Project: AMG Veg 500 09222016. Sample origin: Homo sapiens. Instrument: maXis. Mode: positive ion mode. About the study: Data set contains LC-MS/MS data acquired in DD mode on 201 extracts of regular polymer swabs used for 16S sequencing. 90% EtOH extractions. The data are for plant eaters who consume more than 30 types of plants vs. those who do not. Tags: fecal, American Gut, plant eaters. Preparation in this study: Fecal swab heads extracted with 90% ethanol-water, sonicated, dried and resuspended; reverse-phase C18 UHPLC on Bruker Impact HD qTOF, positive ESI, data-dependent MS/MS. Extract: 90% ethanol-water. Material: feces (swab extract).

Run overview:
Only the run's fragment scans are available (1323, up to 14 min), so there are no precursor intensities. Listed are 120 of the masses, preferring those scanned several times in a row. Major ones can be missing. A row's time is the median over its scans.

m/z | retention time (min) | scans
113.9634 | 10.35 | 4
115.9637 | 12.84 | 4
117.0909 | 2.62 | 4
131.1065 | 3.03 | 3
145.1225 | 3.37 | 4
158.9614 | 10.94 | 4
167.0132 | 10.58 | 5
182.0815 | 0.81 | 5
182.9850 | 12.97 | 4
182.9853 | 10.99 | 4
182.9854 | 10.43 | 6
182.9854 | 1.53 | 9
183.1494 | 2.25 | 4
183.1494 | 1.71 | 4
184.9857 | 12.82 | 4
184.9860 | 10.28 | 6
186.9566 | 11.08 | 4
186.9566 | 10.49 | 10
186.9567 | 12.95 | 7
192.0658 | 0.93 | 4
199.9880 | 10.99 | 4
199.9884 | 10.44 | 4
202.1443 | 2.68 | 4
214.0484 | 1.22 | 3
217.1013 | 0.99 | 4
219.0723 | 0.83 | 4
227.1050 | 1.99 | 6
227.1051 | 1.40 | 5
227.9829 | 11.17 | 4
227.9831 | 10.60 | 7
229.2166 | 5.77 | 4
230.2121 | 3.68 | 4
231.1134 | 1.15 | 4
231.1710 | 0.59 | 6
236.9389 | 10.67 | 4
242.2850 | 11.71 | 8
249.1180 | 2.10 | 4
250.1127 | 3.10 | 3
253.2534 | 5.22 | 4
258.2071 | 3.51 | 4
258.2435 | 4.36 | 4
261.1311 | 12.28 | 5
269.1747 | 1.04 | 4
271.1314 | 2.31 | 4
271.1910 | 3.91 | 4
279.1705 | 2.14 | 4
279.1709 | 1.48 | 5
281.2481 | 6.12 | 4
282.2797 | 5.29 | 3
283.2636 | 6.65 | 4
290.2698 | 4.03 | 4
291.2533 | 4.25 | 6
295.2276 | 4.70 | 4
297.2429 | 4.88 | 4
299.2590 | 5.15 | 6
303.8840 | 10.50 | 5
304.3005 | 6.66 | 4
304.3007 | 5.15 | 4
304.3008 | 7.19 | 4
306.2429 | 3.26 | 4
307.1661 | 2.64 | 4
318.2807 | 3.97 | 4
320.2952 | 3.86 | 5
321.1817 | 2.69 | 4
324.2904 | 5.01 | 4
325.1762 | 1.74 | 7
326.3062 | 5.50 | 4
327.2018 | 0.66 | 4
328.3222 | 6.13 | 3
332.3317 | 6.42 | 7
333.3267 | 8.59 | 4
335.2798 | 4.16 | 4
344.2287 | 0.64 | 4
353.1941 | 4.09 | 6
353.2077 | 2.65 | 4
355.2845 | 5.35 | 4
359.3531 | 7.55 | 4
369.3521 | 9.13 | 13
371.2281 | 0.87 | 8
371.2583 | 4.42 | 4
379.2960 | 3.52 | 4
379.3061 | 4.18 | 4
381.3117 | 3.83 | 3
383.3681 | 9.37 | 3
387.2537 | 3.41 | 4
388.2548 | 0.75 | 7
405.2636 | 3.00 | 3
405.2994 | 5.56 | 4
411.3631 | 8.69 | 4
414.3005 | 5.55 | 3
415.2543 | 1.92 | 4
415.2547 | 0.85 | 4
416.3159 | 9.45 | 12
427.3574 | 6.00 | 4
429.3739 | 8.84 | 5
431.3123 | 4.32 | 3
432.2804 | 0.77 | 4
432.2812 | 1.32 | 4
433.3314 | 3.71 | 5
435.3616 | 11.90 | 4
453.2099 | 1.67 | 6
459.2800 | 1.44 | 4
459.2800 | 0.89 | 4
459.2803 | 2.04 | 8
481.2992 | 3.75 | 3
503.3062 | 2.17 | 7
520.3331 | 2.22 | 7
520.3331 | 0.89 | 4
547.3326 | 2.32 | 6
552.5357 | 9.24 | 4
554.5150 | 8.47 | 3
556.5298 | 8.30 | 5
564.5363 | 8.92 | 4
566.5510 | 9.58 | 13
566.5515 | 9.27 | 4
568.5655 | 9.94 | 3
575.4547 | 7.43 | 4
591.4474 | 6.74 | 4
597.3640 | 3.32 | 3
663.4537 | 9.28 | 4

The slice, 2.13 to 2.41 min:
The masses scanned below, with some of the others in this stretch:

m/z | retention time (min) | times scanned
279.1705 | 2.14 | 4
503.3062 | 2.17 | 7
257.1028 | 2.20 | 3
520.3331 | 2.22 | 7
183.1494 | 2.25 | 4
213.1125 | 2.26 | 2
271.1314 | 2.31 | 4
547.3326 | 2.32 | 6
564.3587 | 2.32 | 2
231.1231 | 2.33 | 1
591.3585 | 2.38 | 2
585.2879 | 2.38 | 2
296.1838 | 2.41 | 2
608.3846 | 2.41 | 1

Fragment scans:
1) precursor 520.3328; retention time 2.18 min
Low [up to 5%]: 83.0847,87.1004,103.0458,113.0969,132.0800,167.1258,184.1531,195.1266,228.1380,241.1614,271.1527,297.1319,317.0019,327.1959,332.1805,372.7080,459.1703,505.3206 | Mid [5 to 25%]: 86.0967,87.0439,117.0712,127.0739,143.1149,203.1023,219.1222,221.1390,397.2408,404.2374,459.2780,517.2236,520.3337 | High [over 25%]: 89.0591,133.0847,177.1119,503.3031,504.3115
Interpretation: Ion formula C22H50NO12+; adduct and structure open. This scan alone may not settle the call.

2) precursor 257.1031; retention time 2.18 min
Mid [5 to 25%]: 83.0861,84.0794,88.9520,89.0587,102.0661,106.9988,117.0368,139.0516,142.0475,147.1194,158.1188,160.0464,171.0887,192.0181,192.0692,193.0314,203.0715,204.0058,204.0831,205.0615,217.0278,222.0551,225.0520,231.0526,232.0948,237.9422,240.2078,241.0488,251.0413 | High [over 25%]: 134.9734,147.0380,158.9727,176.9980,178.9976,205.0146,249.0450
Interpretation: Neutral losses: 3 H2O to 203.0715. Small ions: 102.0661 C3H8N3O+, 83.0861 C6H11+.

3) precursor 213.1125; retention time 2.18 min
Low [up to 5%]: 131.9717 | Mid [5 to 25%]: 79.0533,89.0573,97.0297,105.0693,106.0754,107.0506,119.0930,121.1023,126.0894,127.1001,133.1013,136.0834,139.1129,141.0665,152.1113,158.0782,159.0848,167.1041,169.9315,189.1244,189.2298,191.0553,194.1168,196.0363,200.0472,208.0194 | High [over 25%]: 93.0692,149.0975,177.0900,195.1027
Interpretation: Ion C11H17O4+, likely [M+H]+ of C11H16O4; structure open.

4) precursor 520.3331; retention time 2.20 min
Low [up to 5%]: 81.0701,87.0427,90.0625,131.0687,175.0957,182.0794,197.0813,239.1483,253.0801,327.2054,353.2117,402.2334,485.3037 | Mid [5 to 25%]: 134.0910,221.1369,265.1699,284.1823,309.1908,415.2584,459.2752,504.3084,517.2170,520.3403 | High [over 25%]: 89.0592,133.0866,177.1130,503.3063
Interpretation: [M+NH4]+ of C22H46O12, probably undecaethylene glycol, OCCOCCOCCOCCOCCOCCOCCOCCOCCOCCOCCO. This scan alone may not settle the call. (p = 0.78).
Peak assignments: 89.0592 C4H9O2+ (*CCOCCO); 133.0866 C6H13O3+ (*CCOCCOCCO); 175.0957 C8H15O4+; 177.1130 C8H17O4+ (*CCOCCOCCOCCO); 503.3063 C22H47O12+
Structure candidates for C22H46O12 [M+NH4]+, most likely first: undecaethylene glycol, OCCOCCOCCOCCOCCOCCOCCOCCOCCOCCOCCO, p=0.78; something else, p=0.22

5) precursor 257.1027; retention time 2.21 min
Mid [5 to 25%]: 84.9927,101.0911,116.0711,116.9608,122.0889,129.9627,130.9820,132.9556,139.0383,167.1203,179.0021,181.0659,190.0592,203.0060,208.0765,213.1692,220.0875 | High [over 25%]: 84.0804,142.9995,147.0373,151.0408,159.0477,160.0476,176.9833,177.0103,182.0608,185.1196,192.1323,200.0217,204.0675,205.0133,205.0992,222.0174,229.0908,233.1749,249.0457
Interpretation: Small ions: 116.0711 C5H10NO2+, 84.0804 C5H10N+. Often a marker: 84.0804 (lysine or pipecolate immonium); isomers are possible.

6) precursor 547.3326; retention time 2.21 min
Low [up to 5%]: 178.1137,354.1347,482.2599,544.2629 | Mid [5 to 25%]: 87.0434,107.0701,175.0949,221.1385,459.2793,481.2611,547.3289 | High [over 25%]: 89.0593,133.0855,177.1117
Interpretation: [M+H]+ of C24H50O13; best candidate, uncertain: dodecaethylene glycol, OCCOCCOCCOCCOCCOCCOCCOCCOCCOCCOCCOCCO. (p = 0.67). Likely class: Organooxygen compounds.
Peak assignments: 87.0434 C4H7O2+; 89.0593 C4H9O2+; 107.0701 C4H11O3+; 133.0855 C6H13O3+; 177.1117 C8H17O4+; 221.1385 C10H21O5+; 459.2793 C20H43O11+; 547.3289 C24H51O13+ precursor
Structure candidates for C24H50O13 [M+H]+, most likely first: dodecaethylene glycol, OCCOCCOCCOCCOCCOCCOCCOCCOCCOCCOCCOCCO, p=0.67; something else, p=0.33

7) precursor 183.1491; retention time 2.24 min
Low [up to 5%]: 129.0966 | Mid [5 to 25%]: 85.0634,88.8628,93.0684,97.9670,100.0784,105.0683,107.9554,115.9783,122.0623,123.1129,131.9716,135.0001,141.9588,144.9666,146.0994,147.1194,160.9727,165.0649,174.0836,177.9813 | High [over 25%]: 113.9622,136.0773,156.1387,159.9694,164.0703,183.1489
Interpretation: Ion formula probably C10H19N2O+. Some main peaks are unassigned, so the spectrum may be mixed.

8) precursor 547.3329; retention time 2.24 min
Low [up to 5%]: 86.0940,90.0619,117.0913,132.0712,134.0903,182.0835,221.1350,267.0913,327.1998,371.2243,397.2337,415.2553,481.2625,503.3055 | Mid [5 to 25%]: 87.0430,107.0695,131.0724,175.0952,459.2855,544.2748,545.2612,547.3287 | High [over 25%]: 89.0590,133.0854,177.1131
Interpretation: [M+H]+ of C24H50O13, probably dodecaethylene glycol, OCCOCCOCCOCCOCCOCCOCCOCCOCCOCCOCCOCCO. This scan alone may not settle the call. (p = 0.78).
Peak assignments: 89.0590 C4H9O2+ (*CCOCCO); 107.0695 C4H11O3+ (*OCCOCCO); 133.0854 C6H13O3+ (*CCOCCOCCO); 327.1998 C14H31O8+ (*OCCOCCOCCOCCOCCOCCOCCO); 547.3287 C24H51O13+ precursor
Structure candidates for C24H50O13 [M+H]+, most likely first: dodecaethylene glycol, OCCOCCOCCOCCOCCOCCOCCOCCOCCOCCOCCOCCO, p=0.78; OCCOCCOCCOCCOCCOCCCCOCCOCCOCCOCCOCCOO, p=0.03; something else, p=0.19

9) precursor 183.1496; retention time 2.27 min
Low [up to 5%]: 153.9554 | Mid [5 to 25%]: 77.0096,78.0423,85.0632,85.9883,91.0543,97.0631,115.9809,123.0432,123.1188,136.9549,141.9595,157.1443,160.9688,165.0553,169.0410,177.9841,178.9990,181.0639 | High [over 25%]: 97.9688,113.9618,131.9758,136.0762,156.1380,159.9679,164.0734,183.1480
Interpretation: Ion formula probably C10H19N2O+. Some main peaks are unassigned, so the spectrum may be mixed.

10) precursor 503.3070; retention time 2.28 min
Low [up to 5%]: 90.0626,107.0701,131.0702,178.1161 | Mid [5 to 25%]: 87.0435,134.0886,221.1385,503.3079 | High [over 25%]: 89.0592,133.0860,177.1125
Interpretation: Appears at about the same time as scan 4, and together they fit one molecule, C22H46O12, as [M+NH4]+ there and [M+H]+ here. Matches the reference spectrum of undecaethylene glycol. Formula C22H46O12, ion [M+H]+, structure OCCOCCOCCOCCOCCOCCOCCOCCOCCOCCOCCO. Belongs to Organooxygen compounds.
Peak assignments: 87.0435 C4H7O2+; 89.0592 C4H9O2+ (*CCOCCO); 107.0701 C4H11O3+ (*OCCOCCO); 131.0702 C6H11O3+; 133.0860 C6H13O3+ (*CCOCCOCCO); 177.1125 C8H17O4+ (*CCOCCOCCOCCO); 221.1385 C10H21O5+ (*CCOCCOCCOCCOCCO); 503.3079 C22H47O12+ precursor

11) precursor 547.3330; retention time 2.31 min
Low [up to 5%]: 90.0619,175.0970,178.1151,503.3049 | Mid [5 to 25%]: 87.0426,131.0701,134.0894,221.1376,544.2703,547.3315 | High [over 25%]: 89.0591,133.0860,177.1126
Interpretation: [M+H]+ of C24H50O13, probably dodecaethylene glycol, OCCOCCOCCOCCOCCOCCOCCOCCOCCOCCOCCOCCO. (p = 0.70). Likely class: Organooxygen compounds.
Peak assignments: 89.0591 C4H9O2+ (*CCOCCO); 131.0701 C6H11O3+; 133.0860 C6H13O3+ (*CCOCCOCCO); 175.0970 C8H15O4+; 177.1126 C8H17O4+ (*CCOCCOCCOCCO); 221.1376 C10H21O5+ (*CCOCCOCCOCCOCCO); 503.3049 C22H47O12+; 547.3315 C24H51O13+ precursor
Structure candidates for C24H50O13 [M+H]+, most likely first: dodecaethylene glycol, OCCOCCOCCOCCOCCOCCOCCOCCOCCOCCOCCOCCO, p=0.70; something else, p=0.30

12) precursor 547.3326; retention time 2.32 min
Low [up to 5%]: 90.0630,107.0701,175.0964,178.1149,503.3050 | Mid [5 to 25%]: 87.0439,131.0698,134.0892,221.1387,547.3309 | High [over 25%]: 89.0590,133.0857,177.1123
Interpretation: [M+H]+ of C24H50O13, probably dodecaethylene glycol, OCCOCCOCCOCCOCCOCCOCCOCCOCCOCCOCCOCCO. (p = 0.71). Likely class: Organooxygen compounds.
Peak assignments: 87.0439 C4H7O2+; 89.0590 C4H9O2+ (*CCOCCO); 131.0698 C6H11O3+; 133.0857 C6H13O3+ (*CCOCCOCCO); 177.1123 C8H17O4+ (*CCOCCOCCOCCO); 221.1387 C10H21O5+ (*CCOCCOCCOCCOCCO); 547.3309 C24H51O13+ precursor
Structure candidates for C24H50O13 [M+H]+, most likely first: dodecaethylene glycol, OCCOCCOCCOCCOCCOCCOCCOCCOCCOCCOCCOCCO, p=0.71; something else, p=0.29

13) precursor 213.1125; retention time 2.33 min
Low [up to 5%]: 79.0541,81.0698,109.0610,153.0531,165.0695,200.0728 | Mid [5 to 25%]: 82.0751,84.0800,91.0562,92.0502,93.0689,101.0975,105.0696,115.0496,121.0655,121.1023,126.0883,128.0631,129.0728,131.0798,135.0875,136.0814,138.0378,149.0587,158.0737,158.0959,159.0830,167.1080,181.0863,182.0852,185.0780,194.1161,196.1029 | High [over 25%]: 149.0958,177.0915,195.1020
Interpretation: Ion C11H17O4+, likely [M+H]+ of C11H16O4; structure open. (p = 0.77).
Peak assignments: 79.0541 C6H7+; 81.0698 C6H9+; 93.0689 C7H9+; 105.0696 C8H9+; 121.0655 C8H9O+; 149.0587 C9H9O2+; 149.0958 C10H13O+; 177.0915 C11H13O2+; 181.0863 C10H13O3+; 195.1020 C11H15O3+

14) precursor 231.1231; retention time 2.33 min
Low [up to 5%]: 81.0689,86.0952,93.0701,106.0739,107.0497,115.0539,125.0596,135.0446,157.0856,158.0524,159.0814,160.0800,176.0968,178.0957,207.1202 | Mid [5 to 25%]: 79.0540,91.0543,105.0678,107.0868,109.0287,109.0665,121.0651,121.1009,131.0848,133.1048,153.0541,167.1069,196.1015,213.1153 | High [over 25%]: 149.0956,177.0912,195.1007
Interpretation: Ion C11H19O5+, likely [M+H]+ of C11H18O5; structure open. (p = 0.89).
Peak assignments: 79.0540 C6H7+; 81.0689 C6H9+; 91.0543 C7H7+; 109.0287 C6H5O2+; 121.0651 C8H9O+; 121.1009 C9H13+; 131.0848 C10H11+; 149.0956 C10H13O+; 153.0541 C8H9O3+; 167.1069 C10H15O2+; 177.0912 C11H13O2+; 195.1007 C11H15O3+

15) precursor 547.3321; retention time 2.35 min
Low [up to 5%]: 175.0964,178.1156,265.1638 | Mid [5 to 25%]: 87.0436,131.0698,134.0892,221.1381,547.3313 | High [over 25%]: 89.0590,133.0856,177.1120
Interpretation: [M+H]+ of C24H50O13, probably dodecaethylene glycol, OCCOCCOCCOCCOCCOCCOCCOCCOCCOCCOCCOCCO. (p = 0.71). Likely class: Organooxygen compounds.
Peak assignments: 87.0436 C4H7O2+; 89.0590 C4H9O2+ (*CCOCCO); 131.0698 C6H11O3+; 133.0856 C6H13O3+ (*CCOCCOCCO); 175.0964 C8H15O4+; 177.1120 C8H17O4+ (*CCOCCOCCOCCO); 221.1381 C10H21O5+ (*CCOCCOCCOCCOCCO); 547.3313 C24H51O13+ precursor
Structure candidates for C24H50O13 [M+H]+, most likely first: dodecaethylene glycol, OCCOCCOCCOCCOCCOCCOCCOCCOCCOCCOCCOCCO, p=0.71; something else, p=0.29

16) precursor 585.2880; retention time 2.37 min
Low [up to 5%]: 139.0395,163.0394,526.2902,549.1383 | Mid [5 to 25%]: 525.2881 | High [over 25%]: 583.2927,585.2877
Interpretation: Comes out with scan 8, and together they fit one molecule, C24H50O13, as [M+H]+ there and [M+K]+ here. So this ion is probably C24H50KO13+.

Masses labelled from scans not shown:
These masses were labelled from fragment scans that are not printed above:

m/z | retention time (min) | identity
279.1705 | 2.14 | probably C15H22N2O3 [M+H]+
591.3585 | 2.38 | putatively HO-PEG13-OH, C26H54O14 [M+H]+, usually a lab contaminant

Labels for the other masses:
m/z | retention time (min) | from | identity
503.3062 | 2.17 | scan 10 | putatively undecaethylene glycol, C22H46O12 [M+H]+, usually a lab contaminant
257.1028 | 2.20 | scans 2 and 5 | unassigned
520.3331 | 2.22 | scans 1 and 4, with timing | probably [M+NH4]+ of the molecule that gives 503.3062 (putatively undecaethylene glycol), usually a lab contaminant
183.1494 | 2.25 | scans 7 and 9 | tentatively C10H19N2O+ (the spectrum may be mixed)
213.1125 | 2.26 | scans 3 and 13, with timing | probably [M+H-H2O]+ of the molecule that gives 231.1231 (C11H18O5)
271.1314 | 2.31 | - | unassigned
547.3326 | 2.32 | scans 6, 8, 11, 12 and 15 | likely dodecaethylene glycol, C24H50O13 [M+H]+, usually a lab contaminant
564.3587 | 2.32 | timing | probably [M+NH4]+ of the molecule that gives 547.3326 (likely dodecaethylene glycol), usually a lab contaminant
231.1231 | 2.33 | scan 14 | probably C11H18O5 [M+H]+
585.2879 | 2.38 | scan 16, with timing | probably [M+K]+ of the molecule that gives 547.3326 (likely dodecaethylene glycol), usually a lab contaminant
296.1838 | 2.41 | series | probably a PEG-type polymer or detergent, in a series with steps of C2H4O
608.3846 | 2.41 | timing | probably [M+NH4]+ of the molecule that gives 591.3585 (putatively HO-PEG13-OH), usually a lab contaminant

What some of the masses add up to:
- At 2.17 min, 2 masses probably come from one molecule, putatively undecaethylene glycol (C22H46O12), usually a lab contaminant: 503.3062 [M+H]+ and 520.3331 [M+NH4]+.
- At 2.32 min, 3 masses probably come from one molecule, likely dodecaethylene glycol (C24H50O13), usually a lab contaminant: 547.3326 [M+H]+, 564.3587 [M+NH4]+ and 585.2879 [M+K]+.
- At 2.33 min, 2 masses probably come from one molecule, C11H18O5: 231.1231 [M+H]+ and 213.1125 [M+H-H2O]+.
- At 2.38 min, 2 masses probably come from one molecule, putatively HO-PEG13-OH (C26H54O14), usually a lab contaminant: 591.3585 [M+H]+ and 608.3846 [M+NH4]+.